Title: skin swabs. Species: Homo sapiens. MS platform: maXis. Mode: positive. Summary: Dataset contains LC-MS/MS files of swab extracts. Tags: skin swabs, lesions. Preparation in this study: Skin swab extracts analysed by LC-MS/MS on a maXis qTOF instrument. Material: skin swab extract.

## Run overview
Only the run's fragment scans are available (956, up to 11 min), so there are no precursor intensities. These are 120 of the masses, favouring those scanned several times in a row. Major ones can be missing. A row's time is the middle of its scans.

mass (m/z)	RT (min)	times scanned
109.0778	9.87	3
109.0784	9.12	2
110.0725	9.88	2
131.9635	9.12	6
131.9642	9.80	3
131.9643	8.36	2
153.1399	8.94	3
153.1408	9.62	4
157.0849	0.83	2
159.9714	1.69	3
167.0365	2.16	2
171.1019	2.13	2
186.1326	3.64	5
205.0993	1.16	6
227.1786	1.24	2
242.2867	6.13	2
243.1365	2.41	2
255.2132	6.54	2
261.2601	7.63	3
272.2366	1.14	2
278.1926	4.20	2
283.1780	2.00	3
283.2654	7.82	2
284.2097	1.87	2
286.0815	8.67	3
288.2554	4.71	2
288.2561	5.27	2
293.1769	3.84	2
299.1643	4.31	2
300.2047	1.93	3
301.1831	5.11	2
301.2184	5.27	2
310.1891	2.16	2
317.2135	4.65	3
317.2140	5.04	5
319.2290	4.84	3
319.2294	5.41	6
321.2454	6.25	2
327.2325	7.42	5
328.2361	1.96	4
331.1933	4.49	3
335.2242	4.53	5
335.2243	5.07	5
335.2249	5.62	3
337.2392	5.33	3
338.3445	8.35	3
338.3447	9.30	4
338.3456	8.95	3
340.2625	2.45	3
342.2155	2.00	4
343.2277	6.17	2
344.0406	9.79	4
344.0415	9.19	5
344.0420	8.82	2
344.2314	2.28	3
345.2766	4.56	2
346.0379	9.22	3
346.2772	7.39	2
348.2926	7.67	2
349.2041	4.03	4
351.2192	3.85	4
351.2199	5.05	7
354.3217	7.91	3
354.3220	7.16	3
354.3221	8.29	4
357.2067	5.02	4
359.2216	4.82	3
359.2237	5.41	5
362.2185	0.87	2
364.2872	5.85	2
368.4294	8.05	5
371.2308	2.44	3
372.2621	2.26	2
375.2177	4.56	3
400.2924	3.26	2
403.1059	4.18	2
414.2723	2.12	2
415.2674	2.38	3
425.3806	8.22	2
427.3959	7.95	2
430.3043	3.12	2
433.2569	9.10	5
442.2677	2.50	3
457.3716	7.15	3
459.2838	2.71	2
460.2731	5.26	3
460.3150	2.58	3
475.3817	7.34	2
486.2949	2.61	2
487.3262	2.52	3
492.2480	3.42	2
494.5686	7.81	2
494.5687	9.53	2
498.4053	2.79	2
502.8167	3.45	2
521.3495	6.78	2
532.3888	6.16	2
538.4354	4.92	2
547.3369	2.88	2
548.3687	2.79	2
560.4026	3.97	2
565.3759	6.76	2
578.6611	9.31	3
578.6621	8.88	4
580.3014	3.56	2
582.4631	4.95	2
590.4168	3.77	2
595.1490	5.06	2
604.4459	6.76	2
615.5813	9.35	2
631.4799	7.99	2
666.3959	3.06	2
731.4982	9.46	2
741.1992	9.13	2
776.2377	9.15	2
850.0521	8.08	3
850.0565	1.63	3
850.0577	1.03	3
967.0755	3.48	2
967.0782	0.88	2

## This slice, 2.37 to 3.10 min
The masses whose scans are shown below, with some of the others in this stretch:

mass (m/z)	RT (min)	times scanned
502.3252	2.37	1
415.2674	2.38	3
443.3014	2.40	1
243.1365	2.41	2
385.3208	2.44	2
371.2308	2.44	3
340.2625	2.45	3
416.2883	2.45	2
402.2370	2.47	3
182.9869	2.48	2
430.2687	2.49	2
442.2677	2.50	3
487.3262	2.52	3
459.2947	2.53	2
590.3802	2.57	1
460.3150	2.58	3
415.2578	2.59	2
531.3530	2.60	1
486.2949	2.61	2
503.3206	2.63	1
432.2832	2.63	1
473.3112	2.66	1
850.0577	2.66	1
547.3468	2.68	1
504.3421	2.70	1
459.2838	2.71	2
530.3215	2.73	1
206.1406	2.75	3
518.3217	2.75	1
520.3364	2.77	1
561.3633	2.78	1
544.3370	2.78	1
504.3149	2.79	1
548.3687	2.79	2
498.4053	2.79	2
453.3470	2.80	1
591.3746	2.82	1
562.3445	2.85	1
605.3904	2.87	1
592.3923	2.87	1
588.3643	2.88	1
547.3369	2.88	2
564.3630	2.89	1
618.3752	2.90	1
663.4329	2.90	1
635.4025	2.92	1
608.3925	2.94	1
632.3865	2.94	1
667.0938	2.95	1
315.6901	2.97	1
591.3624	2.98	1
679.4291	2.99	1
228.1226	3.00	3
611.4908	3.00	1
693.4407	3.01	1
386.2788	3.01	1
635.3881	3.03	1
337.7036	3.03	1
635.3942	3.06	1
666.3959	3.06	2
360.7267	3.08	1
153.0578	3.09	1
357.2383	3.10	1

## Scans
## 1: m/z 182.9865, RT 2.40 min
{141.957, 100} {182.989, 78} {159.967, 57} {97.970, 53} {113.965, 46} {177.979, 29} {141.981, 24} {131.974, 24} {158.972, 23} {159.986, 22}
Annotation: Reads as inorganic or metal-containing ion. (p = 0.80)

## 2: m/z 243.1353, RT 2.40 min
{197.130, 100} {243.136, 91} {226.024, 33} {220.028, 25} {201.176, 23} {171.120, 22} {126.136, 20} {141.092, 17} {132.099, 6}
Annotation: Mass differences fit CH2O2 to 197.130. The ion is C11H19N2O4+. This scan alone may not settle the call.

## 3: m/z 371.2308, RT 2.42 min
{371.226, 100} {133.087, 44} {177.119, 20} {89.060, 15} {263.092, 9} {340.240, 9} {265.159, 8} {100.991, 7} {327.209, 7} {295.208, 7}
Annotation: The ion is C16H35O9+. This scan alone may not settle the call.

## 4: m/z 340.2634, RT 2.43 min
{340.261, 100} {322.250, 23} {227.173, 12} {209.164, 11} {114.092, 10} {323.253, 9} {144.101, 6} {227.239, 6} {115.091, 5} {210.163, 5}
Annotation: Ion C18H34N3O3+, likely [M+H]+ of C18H33N3O3; structure open. This scan alone may not settle the call. (p = 0.74).
Possible structures for C18H33N3O3 [M+H]+ (probability): 35% O=C1CCCCCNC(=O)CCCCCNC(=O)CCCCCN1; 3% 1-[4,6-bis(1-hydroxypentyl)-1,3,5-triazin-2-yl]pentan-1-ol, CCCCC(O)c1nc(C(O)CCCC)nc(C(O)CCCC)n1; 62% something else

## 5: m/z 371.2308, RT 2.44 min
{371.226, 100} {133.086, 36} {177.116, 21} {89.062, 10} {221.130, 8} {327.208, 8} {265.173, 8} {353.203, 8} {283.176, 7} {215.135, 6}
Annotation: Ion formula probably C16H35O9+. This scan alone may not settle the call.

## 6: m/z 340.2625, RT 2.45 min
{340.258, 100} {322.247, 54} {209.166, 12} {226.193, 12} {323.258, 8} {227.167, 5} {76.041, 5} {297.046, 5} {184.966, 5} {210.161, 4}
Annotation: Ion C18H34N3O3+, likely [M+H]+ of C18H33N3O3; structure open. This scan alone may not settle the call. (p = 0.76).
Possible structures for C18H33N3O3 [M+H]+ (probability): 35% O=C1CCCCCNC(=O)CCCCCNC(=O)CCCCCN1; 3% 1-[4,6-bis(1-hydroxypentyl)-1,3,5-triazin-2-yl]pentan-1-ol, CCCCC(O)c1nc(C(O)CCCC)nc(C(O)CCCC)n1; 62% something else

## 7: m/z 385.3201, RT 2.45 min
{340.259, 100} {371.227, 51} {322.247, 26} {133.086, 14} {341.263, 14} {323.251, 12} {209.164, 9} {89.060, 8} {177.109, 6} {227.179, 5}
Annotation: Mass differences fit C2H7N to 340.259. Fragments with one fitting formula: 89.060 C4H9O2+.

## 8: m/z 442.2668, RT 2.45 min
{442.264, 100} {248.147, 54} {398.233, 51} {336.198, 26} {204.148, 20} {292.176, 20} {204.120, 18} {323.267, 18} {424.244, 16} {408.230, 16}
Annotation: Ion formula probably C19H40NO10+. This scan alone may not settle the call.

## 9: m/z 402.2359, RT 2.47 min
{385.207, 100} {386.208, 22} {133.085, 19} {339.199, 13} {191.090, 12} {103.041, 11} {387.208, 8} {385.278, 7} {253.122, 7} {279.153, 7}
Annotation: Mass differences fit NH3 to 385.207. Ion formula probably C20H33N3NaO4+. (p = 0.69)

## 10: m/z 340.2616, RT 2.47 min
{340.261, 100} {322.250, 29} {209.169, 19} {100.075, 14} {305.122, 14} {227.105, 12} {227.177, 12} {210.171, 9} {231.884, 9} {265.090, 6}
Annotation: Mass differences fit H2O to 322.250. Ion C18H34N3O3+, likely [M+H]+ of C18H33N3O3; structure open. This scan alone may not settle the call. (p = 0.77).
Possible structures for C18H33N3O3 [M+H]+ (probability): 35% O=C1CCCCCNC(=O)CCCCCNC(=O)CCCCCN1; 3% 1-[4,6-bis(1-hydroxypentyl)-1,3,5-triazin-2-yl]pentan-1-ol, CCCCC(O)c1nc(C(O)CCCC)nc(C(O)CCCC)n1; 62% something else

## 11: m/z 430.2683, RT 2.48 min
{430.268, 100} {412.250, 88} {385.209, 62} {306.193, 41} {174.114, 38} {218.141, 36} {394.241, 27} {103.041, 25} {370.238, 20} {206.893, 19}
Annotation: Mass differences fit C2H7N to 385.209.

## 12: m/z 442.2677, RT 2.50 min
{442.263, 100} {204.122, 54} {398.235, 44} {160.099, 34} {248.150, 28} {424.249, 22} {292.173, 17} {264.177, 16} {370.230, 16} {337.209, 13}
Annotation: Ion C19H40NO10+, likely [M+H]+ of C19H39NO10; structure open. This scan alone may not settle the call. (p = 0.75).
Possible structures for C19H39NO10 [M+H]+ (probability): 13% O=CN(CCOCCOCCOCCO)CCOCCOCCOCCOCCO (in silico); 87% something else

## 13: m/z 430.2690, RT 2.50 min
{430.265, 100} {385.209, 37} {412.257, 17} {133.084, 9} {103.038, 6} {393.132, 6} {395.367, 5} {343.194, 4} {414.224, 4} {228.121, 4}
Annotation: Mass differences fit H2O to 412.257, C2H7N to 385.209. Fragments with one fitting formula: 103.038 C4H7O3+.

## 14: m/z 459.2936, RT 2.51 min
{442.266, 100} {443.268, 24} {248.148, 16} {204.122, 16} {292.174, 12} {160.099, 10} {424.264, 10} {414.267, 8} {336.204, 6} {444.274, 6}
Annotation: Elutes with scan 12, and together they fit one molecule, C19H39NO10, as [M+H]+ there and [M+NH4]+ here. That would make the ion C19H43N2O10+.

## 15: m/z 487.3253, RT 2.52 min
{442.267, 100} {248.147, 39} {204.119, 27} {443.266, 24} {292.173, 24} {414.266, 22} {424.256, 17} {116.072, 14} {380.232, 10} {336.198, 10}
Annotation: Mass differences fit C2H7N to 442.267. Fragments with one fitting formula: 116.072 C5H10NO2+.

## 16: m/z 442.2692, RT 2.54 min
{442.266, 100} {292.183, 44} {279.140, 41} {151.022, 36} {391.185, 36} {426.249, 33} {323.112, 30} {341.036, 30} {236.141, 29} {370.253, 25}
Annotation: Ion formula probably C19H40NO10+. This scan alone may not settle the call. Some main peaks are unassigned, so the spectrum may be mixed.

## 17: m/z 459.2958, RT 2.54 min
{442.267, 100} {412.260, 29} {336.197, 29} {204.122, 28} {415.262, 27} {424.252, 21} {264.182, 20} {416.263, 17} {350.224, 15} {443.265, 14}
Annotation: Appears at about the same time as scan 12, and together they fit one molecule, C19H39NO10, as [M+H]+ there and [M+NH4]+ here. Going by this scan only: Mass differences fit NH3 to 442.267. Ranked ion formulas (unconfirmed): C25H39N4O4+ 0.54.

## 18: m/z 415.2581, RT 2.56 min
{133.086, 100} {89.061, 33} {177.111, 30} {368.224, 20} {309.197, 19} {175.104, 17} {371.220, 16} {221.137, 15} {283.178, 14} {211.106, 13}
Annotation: [M+H]+ of C18H38O10, probably Nonaethylene glycol, OCCOCCOCCOCCOCCOCCOCCOCCOCCO. This scan alone may not settle the call. (p = 0.75).
Possible structures for C18H38O10 [M+H]+ (probability): 75% Nonaethylene glycol, OCCOCCOCCOCCOCCOCCOCCOCCOCCO; 6% OCCOCCOCCOCC(COCCO)COCCOCCOCCO; 19% something else

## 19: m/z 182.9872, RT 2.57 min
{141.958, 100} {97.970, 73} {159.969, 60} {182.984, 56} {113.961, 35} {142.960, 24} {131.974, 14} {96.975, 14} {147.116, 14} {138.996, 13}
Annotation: Reads as inorganic or metal-containing ion. (p = 0.80)

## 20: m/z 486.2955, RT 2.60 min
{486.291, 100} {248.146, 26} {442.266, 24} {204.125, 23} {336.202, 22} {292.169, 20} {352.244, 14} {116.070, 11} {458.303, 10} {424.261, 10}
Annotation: Mass differences fit CO to 458.303. Fragments with one fitting formula: 116.070 C5H10NO2+. Ranked ion formulas (unconfirmed): C27H40N3O5+ 0.17.

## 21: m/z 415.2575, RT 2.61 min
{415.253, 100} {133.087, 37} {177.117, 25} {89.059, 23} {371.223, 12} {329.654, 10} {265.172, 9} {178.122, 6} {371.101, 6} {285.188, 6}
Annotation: [M+H]+ of C18H38O10, probably Nonaethylene glycol, OCCOCCOCCOCCOCCOCCOCCOCCOCCO. This scan alone may not settle the call. (p = 0.77).
Possible structures for C18H38O10 [M+H]+ (probability): 77% Nonaethylene glycol, OCCOCCOCCOCCOCCOCCOCCOCCOCCO; 6% OCCOCCOCCOCC(COCCO)COCCOCCOCCO; 4% OCCOCCOCCOCCOCCOCC(O)CCC(CO)(CO)CO; 13% something else

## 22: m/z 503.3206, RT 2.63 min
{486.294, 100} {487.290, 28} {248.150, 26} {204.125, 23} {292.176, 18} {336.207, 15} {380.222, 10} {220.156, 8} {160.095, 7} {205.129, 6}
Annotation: Mass differences fit NH3 to 486.294. Ranked ion formulas (unconfirmed): C27H43N4O5+ 0.22.

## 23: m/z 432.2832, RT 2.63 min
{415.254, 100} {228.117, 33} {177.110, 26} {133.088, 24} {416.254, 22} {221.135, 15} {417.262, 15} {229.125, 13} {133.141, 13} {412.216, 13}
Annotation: Comes out with scan 18, and together they fit one molecule, C18H38O10, as [M+H]+ there and [M+NH4]+ here. The ion is then C18H42NO10+.

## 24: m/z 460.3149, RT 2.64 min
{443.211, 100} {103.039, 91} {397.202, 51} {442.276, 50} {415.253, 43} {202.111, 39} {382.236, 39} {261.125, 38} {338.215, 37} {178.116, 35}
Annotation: Mass differences fit C2H7N to 415.253.

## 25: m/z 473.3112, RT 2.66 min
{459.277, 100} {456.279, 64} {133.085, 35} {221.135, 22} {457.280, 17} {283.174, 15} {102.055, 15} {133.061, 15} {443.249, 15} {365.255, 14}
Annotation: Fragments with one fitting formula: 102.055 C4H8NO2+.

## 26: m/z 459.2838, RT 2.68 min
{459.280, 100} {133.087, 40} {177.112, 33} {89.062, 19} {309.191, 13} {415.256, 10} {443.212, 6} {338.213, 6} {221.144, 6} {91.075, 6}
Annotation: [M+H]+ of C20H42O11, probably decaethylene glycol, OCCOCCOCCOCCOCCOCCOCCOCCOCCOCCO. (p = 0.83). Class: Organooxygen compounds.
Possible structures for C20H42O11 [M+H]+ (probability): 83% decaethylene glycol, OCCOCCOCCOCCOCCOCCOCCOCCOCCOCCO; 17% something else

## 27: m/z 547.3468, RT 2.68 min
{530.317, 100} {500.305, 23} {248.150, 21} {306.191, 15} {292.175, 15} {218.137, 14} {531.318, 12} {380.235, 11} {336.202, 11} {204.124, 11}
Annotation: Mass differences fit NH3 to 530.317. Ranked ion formulas (unconfirmed): C29H47N4O6+ 0.28; C27H48N4NaO6+ 0.11.

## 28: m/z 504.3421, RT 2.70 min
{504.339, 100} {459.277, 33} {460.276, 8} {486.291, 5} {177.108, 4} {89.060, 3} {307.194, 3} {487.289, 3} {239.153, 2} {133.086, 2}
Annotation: Ion formula probably C22H50NO11+. The call may need more than this one scan. (p = 0.58)

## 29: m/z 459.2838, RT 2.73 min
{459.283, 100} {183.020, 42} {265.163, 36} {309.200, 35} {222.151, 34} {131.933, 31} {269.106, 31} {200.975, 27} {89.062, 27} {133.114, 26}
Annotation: Ion formula probably C20H43O11+. This scan alone may not settle the call. Some main peaks are unassigned, so the spectrum may be mixed.

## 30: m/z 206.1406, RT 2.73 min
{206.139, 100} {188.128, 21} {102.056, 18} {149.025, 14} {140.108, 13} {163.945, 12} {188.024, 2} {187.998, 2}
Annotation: Tentatively Dexpanthenol, CC(C)(CO)C(O)C(=O)NCCCO or a related isomer (C9H19NO4, [M+H]+). This scan alone may not settle the call. (p = 0.59).
Possible structures for C9H19NO4 [M+H]+ (probability): 40% Dexpanthenol, CC(C)(CO)C(O)C(=O)NCCCO; 12% CC(NCCCCCC(=O)O)C(O)O; 4% CCCC(O)C1NC(CO)C(O)C1O; 44% something else

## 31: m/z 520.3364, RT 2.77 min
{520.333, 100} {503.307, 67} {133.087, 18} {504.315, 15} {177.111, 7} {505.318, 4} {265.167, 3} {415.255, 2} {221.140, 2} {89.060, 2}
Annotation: Mass differences fit NH3 to 503.307. [M+NH4]+ of C22H46O12, probably undecaethylene glycol, OCCOCCOCCOCCOCCOCCOCCOCCOCCOCCOCCO. (p = 0.84).
Possible structures for C22H46O12 [M+NH4]+ (probability): 84% undecaethylene glycol, OCCOCCOCCOCCOCCOCCOCCOCCOCCOCCOCCO; 16% something else

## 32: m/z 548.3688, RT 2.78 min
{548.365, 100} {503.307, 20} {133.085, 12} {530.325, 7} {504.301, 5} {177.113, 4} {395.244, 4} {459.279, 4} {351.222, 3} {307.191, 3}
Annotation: Mass differences fit C2H7N to 503.307. Ion formula probably C24H54NO12+. This scan alone may not settle the call. (p = 0.72)

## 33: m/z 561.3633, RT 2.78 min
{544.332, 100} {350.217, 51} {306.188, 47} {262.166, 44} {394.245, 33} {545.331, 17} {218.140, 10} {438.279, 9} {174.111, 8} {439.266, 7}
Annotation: Ion formula probably C24H53N2O12+. (p = 0.58)

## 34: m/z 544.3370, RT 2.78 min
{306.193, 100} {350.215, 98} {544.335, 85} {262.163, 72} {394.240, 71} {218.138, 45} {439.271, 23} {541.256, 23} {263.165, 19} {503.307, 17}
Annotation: Ion formula probably C24H50NO12+. This ion alone may not settle the call. (p = 0.77)

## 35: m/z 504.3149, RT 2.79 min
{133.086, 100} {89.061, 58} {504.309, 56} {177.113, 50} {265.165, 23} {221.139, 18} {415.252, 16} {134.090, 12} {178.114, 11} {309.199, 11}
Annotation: Fragments with one fitting formula: 89.061 C4H9O2+. Possible markers: 89.061 (polyethylene glycol unit).

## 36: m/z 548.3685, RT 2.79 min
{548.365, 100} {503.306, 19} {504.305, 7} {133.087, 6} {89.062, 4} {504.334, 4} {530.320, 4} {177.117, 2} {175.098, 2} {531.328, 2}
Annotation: Ion formula probably C24H54NO12+. This scan alone may not settle the call. (p = 0.68)

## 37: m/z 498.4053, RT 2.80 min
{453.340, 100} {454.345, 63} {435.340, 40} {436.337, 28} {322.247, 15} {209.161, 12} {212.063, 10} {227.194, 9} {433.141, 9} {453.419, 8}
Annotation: Ranked ion formulas (unconfirmed): C31H52N3O2+ 0.17.

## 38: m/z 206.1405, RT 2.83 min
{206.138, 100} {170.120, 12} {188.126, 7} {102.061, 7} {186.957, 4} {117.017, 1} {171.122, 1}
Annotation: Mass differences fit 2 H2O to 170.120. The ion is C9H20NO4+.

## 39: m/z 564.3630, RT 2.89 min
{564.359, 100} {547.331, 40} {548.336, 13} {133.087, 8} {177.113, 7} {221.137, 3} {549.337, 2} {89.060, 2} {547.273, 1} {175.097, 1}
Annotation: [M+NH4]+ of C24H50O13, probably dodecaethylene glycol, OCCOCCOCCOCCOCCOCCOCCOCCOCCOCCOCCOCCO. (p = 0.80).
Possible structures for C24H50O13 [M+NH4]+ (probability): 80% dodecaethylene glycol, OCCOCCOCCOCCOCCOCCOCCOCCOCCOCCOCCOCCO; 20% something else

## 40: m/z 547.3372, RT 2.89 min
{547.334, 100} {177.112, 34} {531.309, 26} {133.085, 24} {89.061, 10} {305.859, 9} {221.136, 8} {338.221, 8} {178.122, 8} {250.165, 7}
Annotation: Appears at about the same time as scan 39, and together they fit one molecule, C24H50O13, as [M+NH4]+ there and [M+H]+ here. Tentatively dodecaethylene glycol, OCCOCCOCCOCCOCCOCCOCCOCCOCCOCCOCCOCCO (C24H50O13, [M+H]+). This scan alone may not settle the call. (p = 0.55).
Possible structures for C24H50O13 [M+H]+ (probability): 55% dodecaethylene glycol, OCCOCCOCCOCCOCCOCCOCCOCCOCCOCCOCCOCCO; 9% OCCOCCOCCOCCOCCOCCCCOCCOCCOCCOCCOCCOO; 3% COC(COCCOCCOCCOCCOCCOCCOCCOCCOCCOCCO)OC; 33% something else

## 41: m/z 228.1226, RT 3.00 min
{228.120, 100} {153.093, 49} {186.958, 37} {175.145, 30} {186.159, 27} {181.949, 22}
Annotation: Ion formula probably C9H19NNaO4+. This ion alone may not settle the call. Some main peaks are unassigned, so the spectrum may be mixed.

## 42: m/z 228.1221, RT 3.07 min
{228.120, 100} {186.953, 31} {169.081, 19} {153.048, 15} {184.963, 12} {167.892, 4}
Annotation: The ion is C9H19NNaO4+. This ion alone may not settle the call.

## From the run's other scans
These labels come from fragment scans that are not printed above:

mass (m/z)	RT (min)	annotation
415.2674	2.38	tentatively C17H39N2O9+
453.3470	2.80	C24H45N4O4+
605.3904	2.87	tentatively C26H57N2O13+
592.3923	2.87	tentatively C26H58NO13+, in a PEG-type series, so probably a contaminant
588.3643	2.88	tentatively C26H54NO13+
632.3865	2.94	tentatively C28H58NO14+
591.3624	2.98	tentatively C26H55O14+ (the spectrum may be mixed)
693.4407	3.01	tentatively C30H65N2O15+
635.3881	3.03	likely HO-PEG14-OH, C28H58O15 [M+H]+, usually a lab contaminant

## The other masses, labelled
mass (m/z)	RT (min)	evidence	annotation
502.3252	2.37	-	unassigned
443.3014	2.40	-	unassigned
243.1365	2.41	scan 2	probably C11H19N2O4+
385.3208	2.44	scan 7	unassigned
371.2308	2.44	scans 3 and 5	probably C16H35O9+, in a PEG-type series, so probably a contaminant
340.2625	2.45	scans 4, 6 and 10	probably C18H33N3O3 [M+H]+
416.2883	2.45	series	likely a PEG-type polymer or detergent, one of a series with steps of C2H4O
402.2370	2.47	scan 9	tentatively C20H33N3NaO4+
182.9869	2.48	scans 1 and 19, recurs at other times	probably an inorganic or metal-containing ion (perhaps background, or a peak's tail)
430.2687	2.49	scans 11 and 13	unassigned
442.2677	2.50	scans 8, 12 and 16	probably C19H39NO10 [M+H]+
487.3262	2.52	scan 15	unassigned
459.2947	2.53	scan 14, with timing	probably [M+NH4]+ of the molecule that gives 442.2677 (C19H39NO10)
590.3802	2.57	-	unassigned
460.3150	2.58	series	likely a PEG-type polymer or detergent, one of a series with steps of C2H4O
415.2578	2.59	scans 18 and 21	likely Nonaethylene glycol, C18H38O10 [M+H]+, usually a lab contaminant
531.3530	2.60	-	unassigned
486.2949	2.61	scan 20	unassigned
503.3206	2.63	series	likely a PEG-type polymer or detergent, one of a series with steps of C2H4O
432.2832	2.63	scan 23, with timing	probably [M+NH4]+ of the molecule that gives 415.2578 (likely Nonaethylene glycol), usually a lab contaminant
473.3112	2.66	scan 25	unassigned
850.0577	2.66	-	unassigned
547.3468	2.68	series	likely a PEG-type polymer or detergent, one of a series with steps of C2H4O
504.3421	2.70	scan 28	tentatively C22H50NO11+, in a PEG-type series, so probably a contaminant
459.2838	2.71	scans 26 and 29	likely decaethylene glycol, C20H42O11 [M+H]+, usually a lab contaminant
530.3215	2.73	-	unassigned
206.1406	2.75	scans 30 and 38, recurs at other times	tentatively Dexpanthenol or an isomer, C9H19NO4 [M+H]+ (perhaps background, or a peak's tail)
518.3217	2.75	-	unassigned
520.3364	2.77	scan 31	likely undecaethylene glycol, C22H46O12 [M+NH4]+, usually a lab contaminant
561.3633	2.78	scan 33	tentatively C24H53N2O12+
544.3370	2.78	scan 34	tentatively C24H50NO12+
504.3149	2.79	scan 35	unassigned
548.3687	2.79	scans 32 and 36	tentatively C24H54NO12+, in a PEG-type series, so probably a contaminant
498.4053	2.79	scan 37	unassigned
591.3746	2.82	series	likely a PEG-type polymer or detergent, one of a series with steps of C2H4O
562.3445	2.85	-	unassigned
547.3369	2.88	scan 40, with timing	probably [M+H]+ of the molecule that gives 564.3630 (likely dodecaethylene glycol), usually a lab contaminant
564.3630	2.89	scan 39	likely dodecaethylene glycol, C24H50O13 [M+NH4]+, usually a lab contaminant
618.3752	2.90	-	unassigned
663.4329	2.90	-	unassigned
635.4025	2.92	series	likely a PEG-type polymer or detergent, one of a series with steps of C2H4O
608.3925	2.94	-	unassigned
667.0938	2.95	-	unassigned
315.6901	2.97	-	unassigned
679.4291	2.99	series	likely a PEG-type polymer or detergent, one of a series with steps of C2H4O
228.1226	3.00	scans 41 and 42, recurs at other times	tentatively C9H19NNaO4+ (the spectrum may be mixed) (perhaps background, or a peak's tail)
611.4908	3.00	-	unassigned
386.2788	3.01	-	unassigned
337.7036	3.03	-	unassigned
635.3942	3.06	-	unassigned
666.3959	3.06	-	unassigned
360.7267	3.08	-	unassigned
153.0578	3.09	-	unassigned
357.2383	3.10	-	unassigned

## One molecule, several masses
- At 2.50 min, 2 masses probably come from one molecule, C19H39NO10: 442.2677 [M+H]+ and 459.2947 [M+NH4]+.
- At 2.59 min, 2 masses probably come from one molecule, likely Nonaethylene glycol (C18H38O10), usually a lab contaminant: 415.2578 [M+H]+ and 432.2832 [M+NH4]+.
- At 2.89 min, 2 masses probably come from one molecule, likely dodecaethylene glycol (C24H50O13), usually a lab contaminant: 564.3630 [M+NH4]+ and 547.3369 [M+H]+.